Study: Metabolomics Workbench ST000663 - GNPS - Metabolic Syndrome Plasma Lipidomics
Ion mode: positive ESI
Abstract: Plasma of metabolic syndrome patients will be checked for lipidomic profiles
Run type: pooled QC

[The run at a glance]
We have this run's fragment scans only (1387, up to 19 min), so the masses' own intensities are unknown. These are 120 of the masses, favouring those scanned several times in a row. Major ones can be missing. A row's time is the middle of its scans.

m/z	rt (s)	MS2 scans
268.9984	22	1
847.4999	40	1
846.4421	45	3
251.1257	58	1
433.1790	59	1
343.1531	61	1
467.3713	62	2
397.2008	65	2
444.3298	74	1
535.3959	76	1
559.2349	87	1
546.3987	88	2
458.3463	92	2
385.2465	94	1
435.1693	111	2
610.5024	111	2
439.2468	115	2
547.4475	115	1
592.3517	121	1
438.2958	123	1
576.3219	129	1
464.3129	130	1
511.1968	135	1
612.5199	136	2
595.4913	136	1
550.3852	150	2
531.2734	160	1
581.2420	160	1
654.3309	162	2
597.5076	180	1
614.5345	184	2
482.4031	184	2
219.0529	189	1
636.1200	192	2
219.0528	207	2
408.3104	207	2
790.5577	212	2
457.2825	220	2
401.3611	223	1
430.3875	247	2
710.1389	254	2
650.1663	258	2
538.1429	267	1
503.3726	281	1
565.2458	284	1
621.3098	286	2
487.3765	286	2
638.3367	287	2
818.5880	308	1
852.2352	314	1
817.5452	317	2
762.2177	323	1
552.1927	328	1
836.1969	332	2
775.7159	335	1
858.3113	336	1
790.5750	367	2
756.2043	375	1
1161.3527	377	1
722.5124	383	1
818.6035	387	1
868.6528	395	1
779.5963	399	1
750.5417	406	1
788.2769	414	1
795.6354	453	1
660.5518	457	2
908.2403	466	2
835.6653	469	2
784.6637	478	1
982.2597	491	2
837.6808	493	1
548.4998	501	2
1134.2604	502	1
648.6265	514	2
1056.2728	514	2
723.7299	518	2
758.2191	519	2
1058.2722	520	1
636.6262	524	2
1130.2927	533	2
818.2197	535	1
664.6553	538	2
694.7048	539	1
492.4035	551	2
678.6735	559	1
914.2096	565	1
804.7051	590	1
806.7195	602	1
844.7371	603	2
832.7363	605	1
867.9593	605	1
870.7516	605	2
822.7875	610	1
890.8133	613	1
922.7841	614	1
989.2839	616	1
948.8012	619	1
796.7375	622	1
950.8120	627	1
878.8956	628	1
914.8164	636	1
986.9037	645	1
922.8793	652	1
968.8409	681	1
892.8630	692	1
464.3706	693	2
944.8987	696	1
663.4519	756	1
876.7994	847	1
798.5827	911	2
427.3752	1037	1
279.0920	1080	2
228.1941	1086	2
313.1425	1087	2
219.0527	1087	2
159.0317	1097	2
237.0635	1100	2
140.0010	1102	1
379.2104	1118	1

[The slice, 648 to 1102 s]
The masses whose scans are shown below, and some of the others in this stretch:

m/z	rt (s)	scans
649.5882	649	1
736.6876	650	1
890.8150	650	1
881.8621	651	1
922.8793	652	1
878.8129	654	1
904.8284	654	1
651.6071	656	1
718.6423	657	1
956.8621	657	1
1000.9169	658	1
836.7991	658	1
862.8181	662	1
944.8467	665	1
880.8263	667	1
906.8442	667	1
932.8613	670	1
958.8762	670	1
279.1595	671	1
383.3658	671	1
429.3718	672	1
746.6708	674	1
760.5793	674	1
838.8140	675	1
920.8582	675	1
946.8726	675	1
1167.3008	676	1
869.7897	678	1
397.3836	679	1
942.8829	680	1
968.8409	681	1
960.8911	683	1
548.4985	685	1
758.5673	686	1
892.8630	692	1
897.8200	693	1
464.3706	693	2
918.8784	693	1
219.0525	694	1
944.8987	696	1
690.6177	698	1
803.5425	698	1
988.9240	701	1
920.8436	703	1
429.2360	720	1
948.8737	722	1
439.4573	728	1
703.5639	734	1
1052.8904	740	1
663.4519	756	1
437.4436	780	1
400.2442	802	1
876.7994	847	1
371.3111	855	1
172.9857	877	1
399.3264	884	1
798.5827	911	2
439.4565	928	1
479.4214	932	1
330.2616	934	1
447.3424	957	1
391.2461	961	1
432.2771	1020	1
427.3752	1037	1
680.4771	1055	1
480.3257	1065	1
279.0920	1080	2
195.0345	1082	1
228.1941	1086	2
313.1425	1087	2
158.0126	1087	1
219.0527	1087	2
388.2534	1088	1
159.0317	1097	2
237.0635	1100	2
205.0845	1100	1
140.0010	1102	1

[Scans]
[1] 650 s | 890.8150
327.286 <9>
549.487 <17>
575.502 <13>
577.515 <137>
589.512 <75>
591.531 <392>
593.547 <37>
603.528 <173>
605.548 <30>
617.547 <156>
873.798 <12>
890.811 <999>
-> triacylglycerol; TG 53:2; C56H104O6; [M+NH4]+. Only the total of carbons and double bonds is known.
Fragment ions:
- 549.487: C35H65O4+
- 577.515: C37H69O4+
- 591.531: C38H71O4+
- 593.547: C38H73O4+
- 605.548: C39H73O4+
- 617.547: C40H73O4+
- 890.811: C56H108NO6+ precursor

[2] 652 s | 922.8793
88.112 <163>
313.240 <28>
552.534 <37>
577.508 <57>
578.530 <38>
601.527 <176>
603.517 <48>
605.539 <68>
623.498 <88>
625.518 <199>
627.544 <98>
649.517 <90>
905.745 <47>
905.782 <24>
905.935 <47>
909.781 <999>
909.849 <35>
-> Ion formula probably C58H116NO6+.

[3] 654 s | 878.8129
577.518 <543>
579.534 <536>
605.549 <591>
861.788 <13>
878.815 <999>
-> triacylglycerol; TG 52:1; C55H104O6; [M+NH4]+. Only the total of carbons and double bonds is known.
Fragment ions:
- 577.518: C37H69O4+
- 579.534: C37H71O4+
- 605.549: C39H73O4+
- 878.815: C55H108NO6+ precursor

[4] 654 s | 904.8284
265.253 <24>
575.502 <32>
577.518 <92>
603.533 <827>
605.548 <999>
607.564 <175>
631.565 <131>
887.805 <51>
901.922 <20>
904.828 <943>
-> Level 3: TG 54:2 | C57H106O6 | [M+NH4]+. Only the total of carbons and double bonds is known.
Fragment ions:
- 577.518: C37H69O4+
- 603.533: C39H71O4+
- 605.548: C39H73O4+
- 607.564: C39H75O4+
- 631.565: C41H75O4+
- 887.805: C57H107O6+ loss of NH3
- 904.828: C57H110NO6+ precursor

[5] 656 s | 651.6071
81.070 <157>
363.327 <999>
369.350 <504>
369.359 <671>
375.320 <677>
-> Probably CE 18:1, C45H78O2, as [M+H]+.
Fragment ions:
- 81.070: C6H9+
- 363.327: C24H43O2+
- 369.350: C27H45+

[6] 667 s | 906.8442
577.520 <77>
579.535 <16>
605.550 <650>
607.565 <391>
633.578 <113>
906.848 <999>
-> Level 3: TG 54:1 | C57H108O6 | [M+NH4]+. Only the total of carbons and double bonds is known.
Fragment ions:
- 577.520: C37H69O4+
- 605.550: C39H73O4+
- 607.565: C39H75O4+
- 633.578: C41H77O4+
- 906.848: C57H112NO6+ precursor

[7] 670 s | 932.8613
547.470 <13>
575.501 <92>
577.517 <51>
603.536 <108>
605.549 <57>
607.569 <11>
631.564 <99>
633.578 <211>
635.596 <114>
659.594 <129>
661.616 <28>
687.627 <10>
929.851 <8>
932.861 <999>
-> triacylglycerol; TG 56:2; C59H110O6; [M+NH4]+. Sum composition; the individual chains are not resolved.
Fragment ions:
- 547.470: C35H63O4+
- 575.501: C37H67O4+
- 577.517: C37H69O4+
- 603.536: C39H71O4+
- 605.549: C39H73O4+
- 607.569: C39H75O4+
- 631.564: C41H75O4+
- 633.578: C41H77O4+
- 635.596: C41H79O4+
- 659.594: C43H79O4+
- 661.616: C43H81O4+
- 687.627: C45H83O4+
- 932.861: C59H114NO6+ precursor

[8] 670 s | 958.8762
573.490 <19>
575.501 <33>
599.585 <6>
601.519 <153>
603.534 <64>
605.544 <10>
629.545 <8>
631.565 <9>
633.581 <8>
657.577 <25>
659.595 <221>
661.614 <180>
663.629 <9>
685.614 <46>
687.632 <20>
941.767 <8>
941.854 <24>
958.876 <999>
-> Level 3: TG 58:3 | C61H112O6 | [M+NH4]+. Sum composition; the individual chains are not resolved.
Fragment ions:
- 573.490: C37H65O4+
- 575.501: C37H67O4+
- 601.519: C39H69O4+
- 603.534: C39H71O4+
- 631.565: C41H75O4+
- 657.577: C43H77O4+
- 659.595: C43H79O4+
- 661.614: C43H81O4+
- 685.614: C45H81O4+
- 687.632: C45H83O4+
- 941.854: C61H113O6+ loss of NH3
- 958.876: C61H116NO6+ precursor

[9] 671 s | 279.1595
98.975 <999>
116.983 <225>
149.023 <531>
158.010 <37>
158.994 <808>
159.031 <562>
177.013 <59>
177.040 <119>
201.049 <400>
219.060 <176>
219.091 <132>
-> Likely calcium adduct ion: CaC10H27N2O4+.

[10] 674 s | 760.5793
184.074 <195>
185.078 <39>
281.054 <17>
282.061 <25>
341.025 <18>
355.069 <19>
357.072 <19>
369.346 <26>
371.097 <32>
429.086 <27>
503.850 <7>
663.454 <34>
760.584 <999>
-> Lipid: PC 34:1 (C42H82NO8P, [M+H]+). Sum composition; the individual chains are not resolved.
Fragment ions:
- 184.074: C5H15NO4P+
- 760.584: C42H83NO8P+ precursor

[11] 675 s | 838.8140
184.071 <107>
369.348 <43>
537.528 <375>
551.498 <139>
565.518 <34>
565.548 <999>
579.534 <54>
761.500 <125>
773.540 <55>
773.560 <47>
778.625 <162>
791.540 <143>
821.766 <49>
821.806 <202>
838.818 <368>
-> Composition C53H108NO5+; not identified further. This scan alone may not settle the call.

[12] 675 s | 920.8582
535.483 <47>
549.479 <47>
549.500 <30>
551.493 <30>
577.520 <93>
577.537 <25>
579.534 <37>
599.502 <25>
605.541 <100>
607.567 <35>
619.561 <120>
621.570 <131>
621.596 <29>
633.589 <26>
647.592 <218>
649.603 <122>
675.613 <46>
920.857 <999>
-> Composition C58H114NO6+; not identified further. This scan alone may not settle the call.
Fragment ions:
- 577.520: C37H69O4+
- 579.534: C37H71O4+
- 605.541: C38H71NO4+•
- 607.567: C39H75O4+
- 675.613: C43H81NO4+•
- 920.857: C58H114NO6+ precursor

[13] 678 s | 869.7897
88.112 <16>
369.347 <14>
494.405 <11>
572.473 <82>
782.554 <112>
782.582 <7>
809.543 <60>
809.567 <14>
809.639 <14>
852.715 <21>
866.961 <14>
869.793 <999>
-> Composition C55H106NaO5+; not identified further. This ion alone may not settle the call.

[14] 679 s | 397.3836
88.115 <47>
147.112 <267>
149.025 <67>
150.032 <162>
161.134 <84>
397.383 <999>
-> Ion formula probably C29H49+. This scan alone may not settle the call.

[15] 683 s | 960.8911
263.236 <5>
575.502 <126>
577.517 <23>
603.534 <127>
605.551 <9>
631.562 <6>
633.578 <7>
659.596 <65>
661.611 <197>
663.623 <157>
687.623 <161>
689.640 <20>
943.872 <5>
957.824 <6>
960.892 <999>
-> [M+NH4]+ of TG 58:2, C61H114O6 (rule-based lipid annotation). Only the total of carbons and double bonds is known.
Fragment ions:
- 575.502: C37H67O4+
- 577.517: C37H69O4+
- 603.534: C39H71O4+
- 605.551: C39H73O4+
- 659.596: C43H79O4+
- 661.611: C43H81O4+
- 689.640: C45H85O4+
- 960.892: C61H118NO6+ precursor

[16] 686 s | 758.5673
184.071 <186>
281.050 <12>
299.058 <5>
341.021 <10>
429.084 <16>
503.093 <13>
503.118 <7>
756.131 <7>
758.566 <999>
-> Ion formula probably C42H81NO8P+. This spectrum alone may not be enough to confirm it.

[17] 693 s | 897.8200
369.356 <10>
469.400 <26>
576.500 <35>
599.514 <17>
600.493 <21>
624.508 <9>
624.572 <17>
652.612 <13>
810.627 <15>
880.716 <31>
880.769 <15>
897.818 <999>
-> Composition C57H110NaO5+; not identified further. This ion alone may not settle the call.

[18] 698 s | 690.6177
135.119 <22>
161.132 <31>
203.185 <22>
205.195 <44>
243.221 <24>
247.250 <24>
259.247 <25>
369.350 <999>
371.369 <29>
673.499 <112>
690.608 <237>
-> Level 3: CE 20:4 | C47H76O2 | [M+NH4]+. Double-bond position and branching are not determined.
Fragment ions:
- 205.195: C15H25+
- 369.350: C27H45+

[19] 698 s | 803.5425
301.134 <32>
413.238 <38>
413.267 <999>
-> Ion formula probably C48H76NaO8+. Class: Steroids and steroid derivatives.

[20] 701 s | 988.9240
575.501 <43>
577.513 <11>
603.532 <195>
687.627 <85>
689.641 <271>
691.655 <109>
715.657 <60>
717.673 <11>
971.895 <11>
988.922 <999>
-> triacylglycerol; TG 60:2; C63H118O6; [M+NH4]+. Sum composition; the individual chains are not resolved.
Fragment ions:
- 575.501: C37H67O4+
- 603.532: C39H71O4+
- 687.627: C45H83O4+
- 689.641: C45H85O4+
- 691.655: C45H87O4+
- 715.657: C47H87O4+
- 717.673: C47H89O4+
- 988.922: C63H122NO6+ precursor

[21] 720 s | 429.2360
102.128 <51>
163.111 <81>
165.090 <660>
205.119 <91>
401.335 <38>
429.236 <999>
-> Small ions: 102.128 C6H16N+. Candidate ion formulas, none certain: C24H33N2O5+ 0.14.

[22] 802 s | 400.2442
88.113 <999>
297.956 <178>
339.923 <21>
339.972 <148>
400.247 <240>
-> Small ions: 88.113 C5H14N+. Candidate ion formulas, none certain: C17H39NO7P+ 0.12.

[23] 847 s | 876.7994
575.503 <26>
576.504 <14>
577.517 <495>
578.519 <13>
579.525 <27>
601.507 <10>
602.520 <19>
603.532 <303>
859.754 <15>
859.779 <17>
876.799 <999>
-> Level 3: TG 52:2 | C55H102O6 | [M+NH4]+.
Fragment ions:
- 575.503: C37H67O4+
- 577.517: C37H69O4+
- 603.532: C39H71O4+
- 876.799: C55H106NO6+ precursor

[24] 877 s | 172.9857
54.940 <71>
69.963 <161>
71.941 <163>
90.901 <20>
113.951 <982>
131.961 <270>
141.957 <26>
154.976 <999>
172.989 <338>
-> Reads as inorganic or metal-containing ion.

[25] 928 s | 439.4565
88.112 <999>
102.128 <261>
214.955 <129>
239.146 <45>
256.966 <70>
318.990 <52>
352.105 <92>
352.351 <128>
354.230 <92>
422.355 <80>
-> Small ions: 102.128 C6H16N+, 88.112 C5H14N+.

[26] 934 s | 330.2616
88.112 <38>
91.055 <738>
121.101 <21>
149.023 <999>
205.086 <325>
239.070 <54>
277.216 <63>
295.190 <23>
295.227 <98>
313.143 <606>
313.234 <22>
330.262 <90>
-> Composition C18H36NO4+; not identified further.

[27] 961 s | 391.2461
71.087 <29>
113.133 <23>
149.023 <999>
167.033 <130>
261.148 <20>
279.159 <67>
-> Candidate ion formulas, none certain: C23H35O5+ 0.61. If right, neutral C23H34O5, [M+H]+. If C23H35O5+: assigned ions: 279.159 C16H23O4+, 167.033 C8H7O4+, 149.023 C8H5O3+.

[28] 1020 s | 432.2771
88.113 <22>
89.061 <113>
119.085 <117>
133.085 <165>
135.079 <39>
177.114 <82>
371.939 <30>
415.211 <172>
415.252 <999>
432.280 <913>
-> Losses from the precursor: NH3 to 415.252. Small ions: 119.085 C9H11+. Candidate ion formulas, none certain: C22H42NO5S+ 0.49.

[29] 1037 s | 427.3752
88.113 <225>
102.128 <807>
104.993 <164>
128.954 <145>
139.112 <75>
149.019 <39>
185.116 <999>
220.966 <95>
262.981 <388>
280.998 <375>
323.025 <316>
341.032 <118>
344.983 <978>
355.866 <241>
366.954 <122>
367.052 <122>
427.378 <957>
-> Small ions: 139.112 C9H15O+, 102.128 C6H16N+.

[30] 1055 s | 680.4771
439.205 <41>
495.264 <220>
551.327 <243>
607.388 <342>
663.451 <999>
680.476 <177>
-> Likely Tris(2,4-di-tert-butylphenyl)phosphate, CC(C)(C)c1ccc(OP(=O)(Oc2ccc(C(C)(C)C)cc2C(C)(C)C)Oc2ccc(C(C)(C)C)cc2C(C)(C)C)c(C(C)(C)C)c1 or a close isomer (C42H63O4P, [M+NH4]+). Class: Organic phosphoric acids and derivatives.
Fragment ions:
- 439.205: C26H32O4P+
- 495.264: C30H40O4P+ loss of C12H27N
- 551.327: C34H48O4P+ loss of C8H19N
- 607.388: C38H56O4P+ loss of C4H11N
- 663.451: C42H64O4P+ loss of NH3
- 680.476: C42H67NO4P+ precursor
Candidates for C42H63O4P [M+NH4]+, with the chance of each:
- Tris(2,4-di-tert-butylphenyl)phosphate, CC(C)(C)c1ccc(OP(=O)(Oc2ccc(C(C)(C)C)cc2C(C)(C)C)Oc2ccc(C(C)(C)C)cc2C(C)(C)C)c(C(C)(C)C)c1, p=0.36
- tris(3,5-ditert-butylphenyl) phosphate, CC(C)(C)c1cc(OP(=O)(Oc2cc(C(C)(C)C)cc(C(C)(C)C)c2)Oc2cc(C(C)(C)C)cc(C(C)(C)C)c2)cc(C(C)(C)C)c1, p=0.04
- other, p=0.60

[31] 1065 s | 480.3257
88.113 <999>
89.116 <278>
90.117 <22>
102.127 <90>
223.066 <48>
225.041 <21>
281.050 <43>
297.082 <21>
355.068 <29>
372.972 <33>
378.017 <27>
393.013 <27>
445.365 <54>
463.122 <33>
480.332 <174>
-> Small ions: 102.127 C6H16N+, 88.113 C5H14N+.

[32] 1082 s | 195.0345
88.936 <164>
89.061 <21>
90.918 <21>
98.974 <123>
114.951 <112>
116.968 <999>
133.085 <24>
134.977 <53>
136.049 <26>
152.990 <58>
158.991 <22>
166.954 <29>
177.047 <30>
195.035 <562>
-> Reads as inorganic or metal-containing ion.

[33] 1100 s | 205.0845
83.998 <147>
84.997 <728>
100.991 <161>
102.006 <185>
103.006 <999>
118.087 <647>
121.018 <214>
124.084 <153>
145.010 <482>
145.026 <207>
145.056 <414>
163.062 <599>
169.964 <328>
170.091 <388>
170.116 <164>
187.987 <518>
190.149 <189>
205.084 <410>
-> Ion formula probably C12H13O3+. This spectrum alone may not be enough to confirm it. Some main peaks are unassigned, so the spectrum may be mixed.

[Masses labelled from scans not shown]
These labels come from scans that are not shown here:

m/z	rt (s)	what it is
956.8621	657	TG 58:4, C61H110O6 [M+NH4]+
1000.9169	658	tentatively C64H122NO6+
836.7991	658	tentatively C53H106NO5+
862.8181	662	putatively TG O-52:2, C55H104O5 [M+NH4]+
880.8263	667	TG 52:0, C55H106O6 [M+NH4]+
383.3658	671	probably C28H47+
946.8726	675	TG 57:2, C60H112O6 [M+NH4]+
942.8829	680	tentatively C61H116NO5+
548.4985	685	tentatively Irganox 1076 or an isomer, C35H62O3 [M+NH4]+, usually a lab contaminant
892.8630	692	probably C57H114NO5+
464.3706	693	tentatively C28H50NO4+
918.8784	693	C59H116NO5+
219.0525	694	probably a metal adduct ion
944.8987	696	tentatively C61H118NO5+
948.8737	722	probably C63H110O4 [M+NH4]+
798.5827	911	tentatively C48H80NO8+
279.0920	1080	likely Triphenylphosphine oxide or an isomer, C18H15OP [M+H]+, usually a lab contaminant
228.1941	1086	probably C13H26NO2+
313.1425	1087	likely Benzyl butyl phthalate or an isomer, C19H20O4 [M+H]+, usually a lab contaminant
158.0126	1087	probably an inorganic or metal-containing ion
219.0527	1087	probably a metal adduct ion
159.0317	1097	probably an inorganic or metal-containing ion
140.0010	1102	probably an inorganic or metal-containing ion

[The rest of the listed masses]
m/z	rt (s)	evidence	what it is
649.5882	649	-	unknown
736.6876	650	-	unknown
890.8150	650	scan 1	TG 53:2, C56H104O6 [M+NH4]+
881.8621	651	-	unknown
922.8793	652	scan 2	tentatively C58H116NO6+
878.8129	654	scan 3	TG 52:1, C55H104O6 [M+NH4]+
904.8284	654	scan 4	TG 54:2, C57H106O6 [M+NH4]+
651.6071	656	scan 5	likely CE 18:1, C45H78O2 [M+H]+
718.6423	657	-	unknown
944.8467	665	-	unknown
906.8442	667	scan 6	TG 54:1, C57H108O6 [M+NH4]+
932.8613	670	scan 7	TG 56:2, C59H110O6 [M+NH4]+
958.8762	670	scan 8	TG 58:3, C61H112O6 [M+NH4]+
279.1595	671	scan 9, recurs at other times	probably a calcium adduct ion (perhaps background, or a peak's tail)
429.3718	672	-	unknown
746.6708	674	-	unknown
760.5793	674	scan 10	PC 34:1, C42H82NO8P [M+H]+
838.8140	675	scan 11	probably C53H108NO5+
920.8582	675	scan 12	probably C58H114NO6+
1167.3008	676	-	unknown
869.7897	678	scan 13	probably C55H106NaO5+
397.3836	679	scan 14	tentatively C29H49+
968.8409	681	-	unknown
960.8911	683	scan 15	TG 58:2, C61H114O6 [M+NH4]+
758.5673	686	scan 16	tentatively C42H81NO8P+
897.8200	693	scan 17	probably C57H110NaO5+
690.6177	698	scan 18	CE 20:4, C47H76O2 [M+NH4]+
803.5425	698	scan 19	tentatively C48H76NaO8+
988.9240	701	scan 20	TG 60:2, C63H118O6 [M+NH4]+
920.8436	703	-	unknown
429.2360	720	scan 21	unknown
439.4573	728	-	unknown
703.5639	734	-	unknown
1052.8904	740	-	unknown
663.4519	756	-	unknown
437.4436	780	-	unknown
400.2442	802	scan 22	unknown
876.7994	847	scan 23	TG 52:2, C55H102O6 [M+NH4]+
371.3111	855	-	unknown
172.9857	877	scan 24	probably an inorganic or metal-containing ion
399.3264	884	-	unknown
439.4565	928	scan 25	unknown
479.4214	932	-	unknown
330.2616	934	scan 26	probably C18H36NO4+
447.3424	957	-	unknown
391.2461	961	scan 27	unknown
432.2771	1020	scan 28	unknown
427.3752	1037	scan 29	unknown
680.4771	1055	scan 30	likely Tris(2,4-di-tert-butylphenyl)phosphate or an isomer, C42H63O4P [M+NH4]+, usually a lab contaminant
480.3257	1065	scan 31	unknown
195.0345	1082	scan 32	probably an inorganic or metal-containing ion
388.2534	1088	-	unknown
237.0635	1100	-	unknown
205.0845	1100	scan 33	tentatively C12H13O3+ (the spectrum may be mixed)